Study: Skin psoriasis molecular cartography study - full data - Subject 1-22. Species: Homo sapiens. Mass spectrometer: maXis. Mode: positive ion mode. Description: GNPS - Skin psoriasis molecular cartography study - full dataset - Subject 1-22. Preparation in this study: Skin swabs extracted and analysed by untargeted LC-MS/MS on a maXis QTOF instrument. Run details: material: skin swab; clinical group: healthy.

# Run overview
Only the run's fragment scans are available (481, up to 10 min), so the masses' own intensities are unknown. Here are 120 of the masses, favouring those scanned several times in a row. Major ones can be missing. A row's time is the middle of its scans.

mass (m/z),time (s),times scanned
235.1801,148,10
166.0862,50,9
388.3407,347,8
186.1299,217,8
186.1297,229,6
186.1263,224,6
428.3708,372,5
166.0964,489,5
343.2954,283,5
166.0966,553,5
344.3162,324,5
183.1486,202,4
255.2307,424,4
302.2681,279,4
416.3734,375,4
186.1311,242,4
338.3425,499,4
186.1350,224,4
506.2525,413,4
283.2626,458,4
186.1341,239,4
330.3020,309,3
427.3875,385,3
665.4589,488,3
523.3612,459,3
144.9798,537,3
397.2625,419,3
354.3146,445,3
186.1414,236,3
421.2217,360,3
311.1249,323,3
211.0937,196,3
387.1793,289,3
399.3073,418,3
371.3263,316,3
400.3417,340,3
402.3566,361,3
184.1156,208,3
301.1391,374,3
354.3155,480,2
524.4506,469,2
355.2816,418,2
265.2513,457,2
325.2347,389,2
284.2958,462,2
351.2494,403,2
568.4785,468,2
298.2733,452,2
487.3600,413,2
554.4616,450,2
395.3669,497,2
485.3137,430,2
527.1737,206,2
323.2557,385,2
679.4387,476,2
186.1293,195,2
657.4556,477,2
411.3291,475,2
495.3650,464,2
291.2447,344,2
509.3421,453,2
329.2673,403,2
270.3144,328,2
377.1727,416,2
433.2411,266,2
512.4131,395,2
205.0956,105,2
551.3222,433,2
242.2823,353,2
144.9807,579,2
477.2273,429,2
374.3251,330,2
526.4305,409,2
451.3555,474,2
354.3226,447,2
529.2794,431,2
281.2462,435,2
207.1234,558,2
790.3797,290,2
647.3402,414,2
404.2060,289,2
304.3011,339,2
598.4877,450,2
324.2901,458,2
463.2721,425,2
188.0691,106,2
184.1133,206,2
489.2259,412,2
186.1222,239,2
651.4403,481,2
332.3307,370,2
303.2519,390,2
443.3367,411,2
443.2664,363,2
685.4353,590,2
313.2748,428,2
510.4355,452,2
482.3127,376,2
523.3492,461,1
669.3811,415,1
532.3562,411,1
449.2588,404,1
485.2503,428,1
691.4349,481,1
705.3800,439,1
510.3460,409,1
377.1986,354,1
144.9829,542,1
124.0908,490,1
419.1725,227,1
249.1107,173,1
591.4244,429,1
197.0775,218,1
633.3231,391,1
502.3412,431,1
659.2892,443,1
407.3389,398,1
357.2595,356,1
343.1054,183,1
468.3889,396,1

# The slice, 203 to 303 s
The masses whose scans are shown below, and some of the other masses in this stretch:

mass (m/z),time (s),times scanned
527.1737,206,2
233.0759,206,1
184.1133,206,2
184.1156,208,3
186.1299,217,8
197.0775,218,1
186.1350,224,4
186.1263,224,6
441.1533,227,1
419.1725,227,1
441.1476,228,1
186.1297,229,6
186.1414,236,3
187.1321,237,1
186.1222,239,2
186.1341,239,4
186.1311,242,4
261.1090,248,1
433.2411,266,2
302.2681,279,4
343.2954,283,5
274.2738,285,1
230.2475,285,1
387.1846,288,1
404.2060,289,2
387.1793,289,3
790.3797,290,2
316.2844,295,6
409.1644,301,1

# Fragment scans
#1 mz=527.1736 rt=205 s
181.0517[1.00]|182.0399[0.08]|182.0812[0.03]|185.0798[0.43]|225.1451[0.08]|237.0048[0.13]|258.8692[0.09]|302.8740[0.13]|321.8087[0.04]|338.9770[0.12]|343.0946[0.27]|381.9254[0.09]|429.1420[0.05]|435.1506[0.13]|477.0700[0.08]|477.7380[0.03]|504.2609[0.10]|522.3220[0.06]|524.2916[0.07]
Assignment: Best ion formula, uncertain: C24H31O13+. Some main peaks are unassigned, so the spectrum may be mixed.

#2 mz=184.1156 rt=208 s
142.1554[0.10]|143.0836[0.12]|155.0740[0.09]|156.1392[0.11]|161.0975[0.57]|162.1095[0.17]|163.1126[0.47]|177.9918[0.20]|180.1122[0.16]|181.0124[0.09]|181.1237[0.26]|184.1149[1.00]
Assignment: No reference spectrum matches. Formula: undetermined.

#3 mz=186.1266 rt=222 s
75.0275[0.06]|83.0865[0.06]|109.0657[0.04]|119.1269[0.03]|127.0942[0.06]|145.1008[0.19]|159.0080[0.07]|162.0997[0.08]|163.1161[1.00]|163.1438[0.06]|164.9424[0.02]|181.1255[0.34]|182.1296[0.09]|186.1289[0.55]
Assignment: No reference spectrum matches. Formula: undetermined. Low-mass fragments fit 145.1008 C11H13+, 83.0865 C6H11+.

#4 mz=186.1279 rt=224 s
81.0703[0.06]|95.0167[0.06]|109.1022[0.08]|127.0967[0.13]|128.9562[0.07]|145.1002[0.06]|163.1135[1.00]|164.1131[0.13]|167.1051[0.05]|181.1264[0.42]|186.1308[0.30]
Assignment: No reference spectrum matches. Formula: undetermined. Low-mass fragments fit 109.1022 C8H13+, 81.0703 C6H9+.

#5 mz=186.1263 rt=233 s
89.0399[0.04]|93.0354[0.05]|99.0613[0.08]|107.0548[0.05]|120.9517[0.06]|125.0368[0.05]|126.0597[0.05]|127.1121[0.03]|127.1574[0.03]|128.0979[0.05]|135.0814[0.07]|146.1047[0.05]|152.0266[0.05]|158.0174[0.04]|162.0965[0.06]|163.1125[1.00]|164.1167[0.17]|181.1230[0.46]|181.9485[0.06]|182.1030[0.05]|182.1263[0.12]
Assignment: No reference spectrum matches. Formula: undetermined.

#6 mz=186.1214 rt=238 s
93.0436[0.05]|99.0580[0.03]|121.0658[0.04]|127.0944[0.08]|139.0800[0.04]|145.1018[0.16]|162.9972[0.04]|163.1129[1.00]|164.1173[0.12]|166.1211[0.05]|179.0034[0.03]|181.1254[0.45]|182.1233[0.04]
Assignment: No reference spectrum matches. Formula: undetermined.

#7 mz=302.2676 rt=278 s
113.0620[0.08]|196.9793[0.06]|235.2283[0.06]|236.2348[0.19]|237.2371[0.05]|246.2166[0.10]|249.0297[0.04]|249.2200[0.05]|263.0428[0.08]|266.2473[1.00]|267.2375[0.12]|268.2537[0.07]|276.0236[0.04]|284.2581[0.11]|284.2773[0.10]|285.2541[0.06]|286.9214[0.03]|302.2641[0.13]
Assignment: Best ion formula, uncertain: C17H36NO3+.
Annotated peaks: 249.2200 C17H29O+; 266.2473 C17H32NO+; 284.2581 C17H34NO2+
Chance of each structure for C17H35NO3 [M+H]+: 2-dodecyl-5-(hydroxymethyl)pyrrolidine-3,4-diol, CCCCCCCCCCCCC1NC(CO)C(O)C1O: 24%; 2-(hydroxymethyl)-6-undecylpiperidine-3,4-diol, CCCCCCCCCCCC1CC(O)C(O)C(CO)N1: 8%; 2-(1-hydroxytridecyl)pyrrolidine-3,4-diol, CCCCCCCCCCCCC(O)C1NCC(O)C1O: 5%; other: 63%

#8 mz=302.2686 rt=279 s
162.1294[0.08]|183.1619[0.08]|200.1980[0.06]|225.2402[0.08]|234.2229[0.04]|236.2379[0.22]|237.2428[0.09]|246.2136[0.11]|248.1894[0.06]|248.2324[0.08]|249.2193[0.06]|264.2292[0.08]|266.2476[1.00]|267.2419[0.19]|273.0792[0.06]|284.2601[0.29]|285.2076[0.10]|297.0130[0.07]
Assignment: Best ion formula, uncertain: C17H36NO3+. This scan alone may not settle the call.
Annotated peaks: 236.2379 C16H30N+; 249.2193 C17H29O+; 266.2476 C17H32NO+; 284.2601 C17H34NO2+
Chance of each structure for C17H35NO3 [M+H]+: 2-(1-hydroxytridecyl)pyrrolidine-3,4-diol, CCCCCCCCCCCCC(O)C1NCC(O)C1O: 11%; 2-dodecyl-5-(hydroxymethyl)pyrrolidine-3,4-diol, CCCCCCCCCCCCC1NC(CO)C(O)C1O: 10%; 2-(hydroxymethyl)-6-undecylpiperidine-3,4-diol, CCCCCCCCCCCC1CC(O)C(O)C(CO)N1: 6%; other: 73%

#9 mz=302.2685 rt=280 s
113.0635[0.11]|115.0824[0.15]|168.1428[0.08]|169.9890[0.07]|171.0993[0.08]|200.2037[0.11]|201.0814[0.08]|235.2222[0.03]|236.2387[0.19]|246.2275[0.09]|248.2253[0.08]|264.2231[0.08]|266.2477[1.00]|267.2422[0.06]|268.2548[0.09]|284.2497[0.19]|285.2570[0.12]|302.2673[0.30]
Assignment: Best ion formula, uncertain: C17H36NO3+.
Annotated peaks: 236.2387 C16H30N+; 266.2477 C17H32NO+; 302.2673 C17H36NO3+ precursor
Chance of each structure for C17H35NO3 [M+H]+: 2-dodecyl-5-(hydroxymethyl)pyrrolidine-3,4-diol, CCCCCCCCCCCCC1NC(CO)C(O)C1O: 13%; 2-(hydroxymethyl)-6-undecylpiperidine-3,4-diol, CCCCCCCCCCCC1CC(O)C(O)C(CO)N1: 9%; 2-(1-hydroxytridecyl)pyrrolidine-3,4-diol, CCCCCCCCCCCCC(O)C1NCC(O)C1O: 8%; other: 70%

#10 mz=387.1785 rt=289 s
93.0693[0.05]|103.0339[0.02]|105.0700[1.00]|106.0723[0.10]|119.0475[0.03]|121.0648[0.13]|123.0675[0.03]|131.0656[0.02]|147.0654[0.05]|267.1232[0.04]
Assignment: C22H27O6+; most likely C22H26O6 as [M+H]+. No structure assigned. This scan alone may not settle the call.
Annotated peaks: 93.0693 C7H9+; 105.0700 C8H9+; 121.0648 C8H9O+; 147.0654 C6H11O4+; 267.1232 C14H19O5+
Chance of each structure for C22H26O6 [M+H]+: Cc1ccc(C2OC3COC(c4ccc(C)cc4)OC3C(C(O)CO)O2)cc1: 42%; Cc1ccccc1C1OC2COC(c3ccccc3C)OC2C(C(O)CO)O1: 6%; Cc1ccc(C2OCC(C3OC(c4ccc(C)cc4)OC3C(O)CO)O2)cc1: 3%; Cc1ccc(C2OCC(C(O)C(O)C3COC(c4ccc(C)cc4)O3)O2)cc1: 3%; other: 46%

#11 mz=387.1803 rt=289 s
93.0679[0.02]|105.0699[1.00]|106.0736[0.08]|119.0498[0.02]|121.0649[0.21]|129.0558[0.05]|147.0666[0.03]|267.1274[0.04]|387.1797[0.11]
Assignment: [M+H]+ of C22H26O6; best candidate, uncertain: Cc1ccc(C2OC3COC(c4ccc(C)cc4)OC3C(C(O)CO)O2)cc1.
Annotated peaks: 105.0699 C8H9+; 121.0649 C8H9O+; 387.1797 C22H27O6+ precursor
Chance of each structure for C22H26O6 [M+H]+: Cc1ccc(C2OC3COC(c4ccc(C)cc4)OC3C(C(O)CO)O2)cc1: 51%; Cc1ccc(C2OCC(C3OC(c4ccc(C)cc4)OC3C(O)CO)O2)cc1: 5%; Cc1ccc(C2OCC(C(O)C(O)C3COC(c4ccc(C)cc4)O3)O2)cc1: 4%; other: 40%

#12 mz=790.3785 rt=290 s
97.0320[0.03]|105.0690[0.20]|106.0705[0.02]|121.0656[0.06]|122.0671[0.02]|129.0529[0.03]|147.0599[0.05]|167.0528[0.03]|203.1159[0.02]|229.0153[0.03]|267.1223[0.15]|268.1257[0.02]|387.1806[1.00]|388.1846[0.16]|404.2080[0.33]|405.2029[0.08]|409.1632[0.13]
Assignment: Appears at about the same time as scan 11, and together they fit one molecule, C22H26O6, as [M+H]+ there and [2M+NH4]+ here. The ion is then C44H56NO12+.
Annotated peaks: 105.0690 C8H9+; 121.0656 C8H9O+; 267.1223 C14H19O5+; 387.1806 C22H27O6+; 404.2080 C22H30NO6+; 405.2029 C26H29O4+; 409.1632 C24H25O6+

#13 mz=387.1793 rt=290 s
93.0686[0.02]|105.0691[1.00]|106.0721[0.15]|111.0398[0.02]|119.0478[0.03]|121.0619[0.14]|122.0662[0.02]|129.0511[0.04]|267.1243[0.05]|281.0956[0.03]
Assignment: C22H27O6+; most likely C22H26O6 as [M+H]+. No structure assigned. This scan alone may not settle the call.
Annotated peaks: 105.0691 C8H9+; 267.1243 C14H19O5+
Chance of each structure for C22H26O6 [M+H]+: Cc1ccc(C2OC3COC(c4ccc(C)cc4)OC3C(C(O)CO)O2)cc1: 42%; Cc1ccccc1C1OC2COC(c3ccccc3C)OC2C(C(O)CO)O1: 6%; Cc1ccc(C2OCC(C3OC(c4ccc(C)cc4)OC3C(O)CO)O2)cc1: 3%; Cc1ccc(C2OCC(C(O)C(O)C3COC(c4ccc(C)cc4)O3)O2)cc1: 3%; other: 46%

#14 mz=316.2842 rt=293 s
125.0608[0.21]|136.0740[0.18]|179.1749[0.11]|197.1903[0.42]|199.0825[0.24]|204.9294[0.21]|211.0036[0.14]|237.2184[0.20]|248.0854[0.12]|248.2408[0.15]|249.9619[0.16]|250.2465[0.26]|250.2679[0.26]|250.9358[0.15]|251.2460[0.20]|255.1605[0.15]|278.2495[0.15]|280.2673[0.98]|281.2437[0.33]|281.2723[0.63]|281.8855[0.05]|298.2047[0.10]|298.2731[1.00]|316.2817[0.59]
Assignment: Composition C18H38NO3+; not identified further.

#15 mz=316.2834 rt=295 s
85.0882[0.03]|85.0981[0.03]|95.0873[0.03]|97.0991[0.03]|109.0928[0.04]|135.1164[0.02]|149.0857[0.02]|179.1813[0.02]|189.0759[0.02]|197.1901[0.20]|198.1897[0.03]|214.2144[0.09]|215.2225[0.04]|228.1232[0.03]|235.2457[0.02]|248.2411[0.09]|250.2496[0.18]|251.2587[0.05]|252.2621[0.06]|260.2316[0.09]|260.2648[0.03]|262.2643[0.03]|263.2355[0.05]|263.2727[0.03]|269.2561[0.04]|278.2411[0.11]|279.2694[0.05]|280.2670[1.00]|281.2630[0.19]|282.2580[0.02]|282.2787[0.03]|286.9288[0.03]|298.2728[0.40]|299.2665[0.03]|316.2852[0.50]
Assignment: Best ion formula, uncertain: C18H38NO3+.

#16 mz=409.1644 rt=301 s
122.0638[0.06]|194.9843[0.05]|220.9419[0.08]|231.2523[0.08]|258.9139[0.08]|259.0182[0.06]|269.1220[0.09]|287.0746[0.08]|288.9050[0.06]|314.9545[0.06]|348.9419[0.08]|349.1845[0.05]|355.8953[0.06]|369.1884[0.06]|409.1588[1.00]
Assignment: Best ion formula, uncertain: C22H26NaO6+. This scan alone may not settle the call.

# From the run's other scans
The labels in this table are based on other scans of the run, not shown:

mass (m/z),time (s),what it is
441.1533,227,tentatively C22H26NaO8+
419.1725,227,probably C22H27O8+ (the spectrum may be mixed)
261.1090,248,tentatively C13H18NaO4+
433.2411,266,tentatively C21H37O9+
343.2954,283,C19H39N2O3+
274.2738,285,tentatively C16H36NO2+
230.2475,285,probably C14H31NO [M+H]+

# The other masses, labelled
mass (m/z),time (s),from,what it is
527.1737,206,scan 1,tentatively C24H31O13+ (the spectrum may be mixed)
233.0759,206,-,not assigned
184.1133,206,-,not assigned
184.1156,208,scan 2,not assigned
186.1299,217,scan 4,not assigned
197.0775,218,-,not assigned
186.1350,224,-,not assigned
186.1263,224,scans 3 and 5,not assigned
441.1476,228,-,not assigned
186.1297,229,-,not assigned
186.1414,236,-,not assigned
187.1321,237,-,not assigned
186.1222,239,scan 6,not assigned
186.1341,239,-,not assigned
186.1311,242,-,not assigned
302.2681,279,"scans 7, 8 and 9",tentatively C17H36NO3+
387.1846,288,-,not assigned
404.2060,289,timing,probably [M+NH4]+ of the molecule that gives 387.1793 (C22H26O6)
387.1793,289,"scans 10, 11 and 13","tentatively Cc1ccc(C2OC3COC(c4ccc(C)cc4)OC3C(C(O)CO)O2)cc1, C22H26O6 [M+H]+"
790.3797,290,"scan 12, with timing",probably [2M+NH4]+ of the molecule that gives 387.1793 (C22H26O6)
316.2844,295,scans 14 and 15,probably C18H38NO3+
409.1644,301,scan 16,tentatively C22H26NaO6+

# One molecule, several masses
- At 289 s, 3 masses probably come from one molecule, tentatively Cc1ccc(C2OC3COC(c4ccc(C)cc4)OC3C(C(O)CO)O2)cc1 (C22H26O6): 387.1793 [M+H]+, 404.2060 [M+NH4]+ and 790.3797 [2M+NH4]+.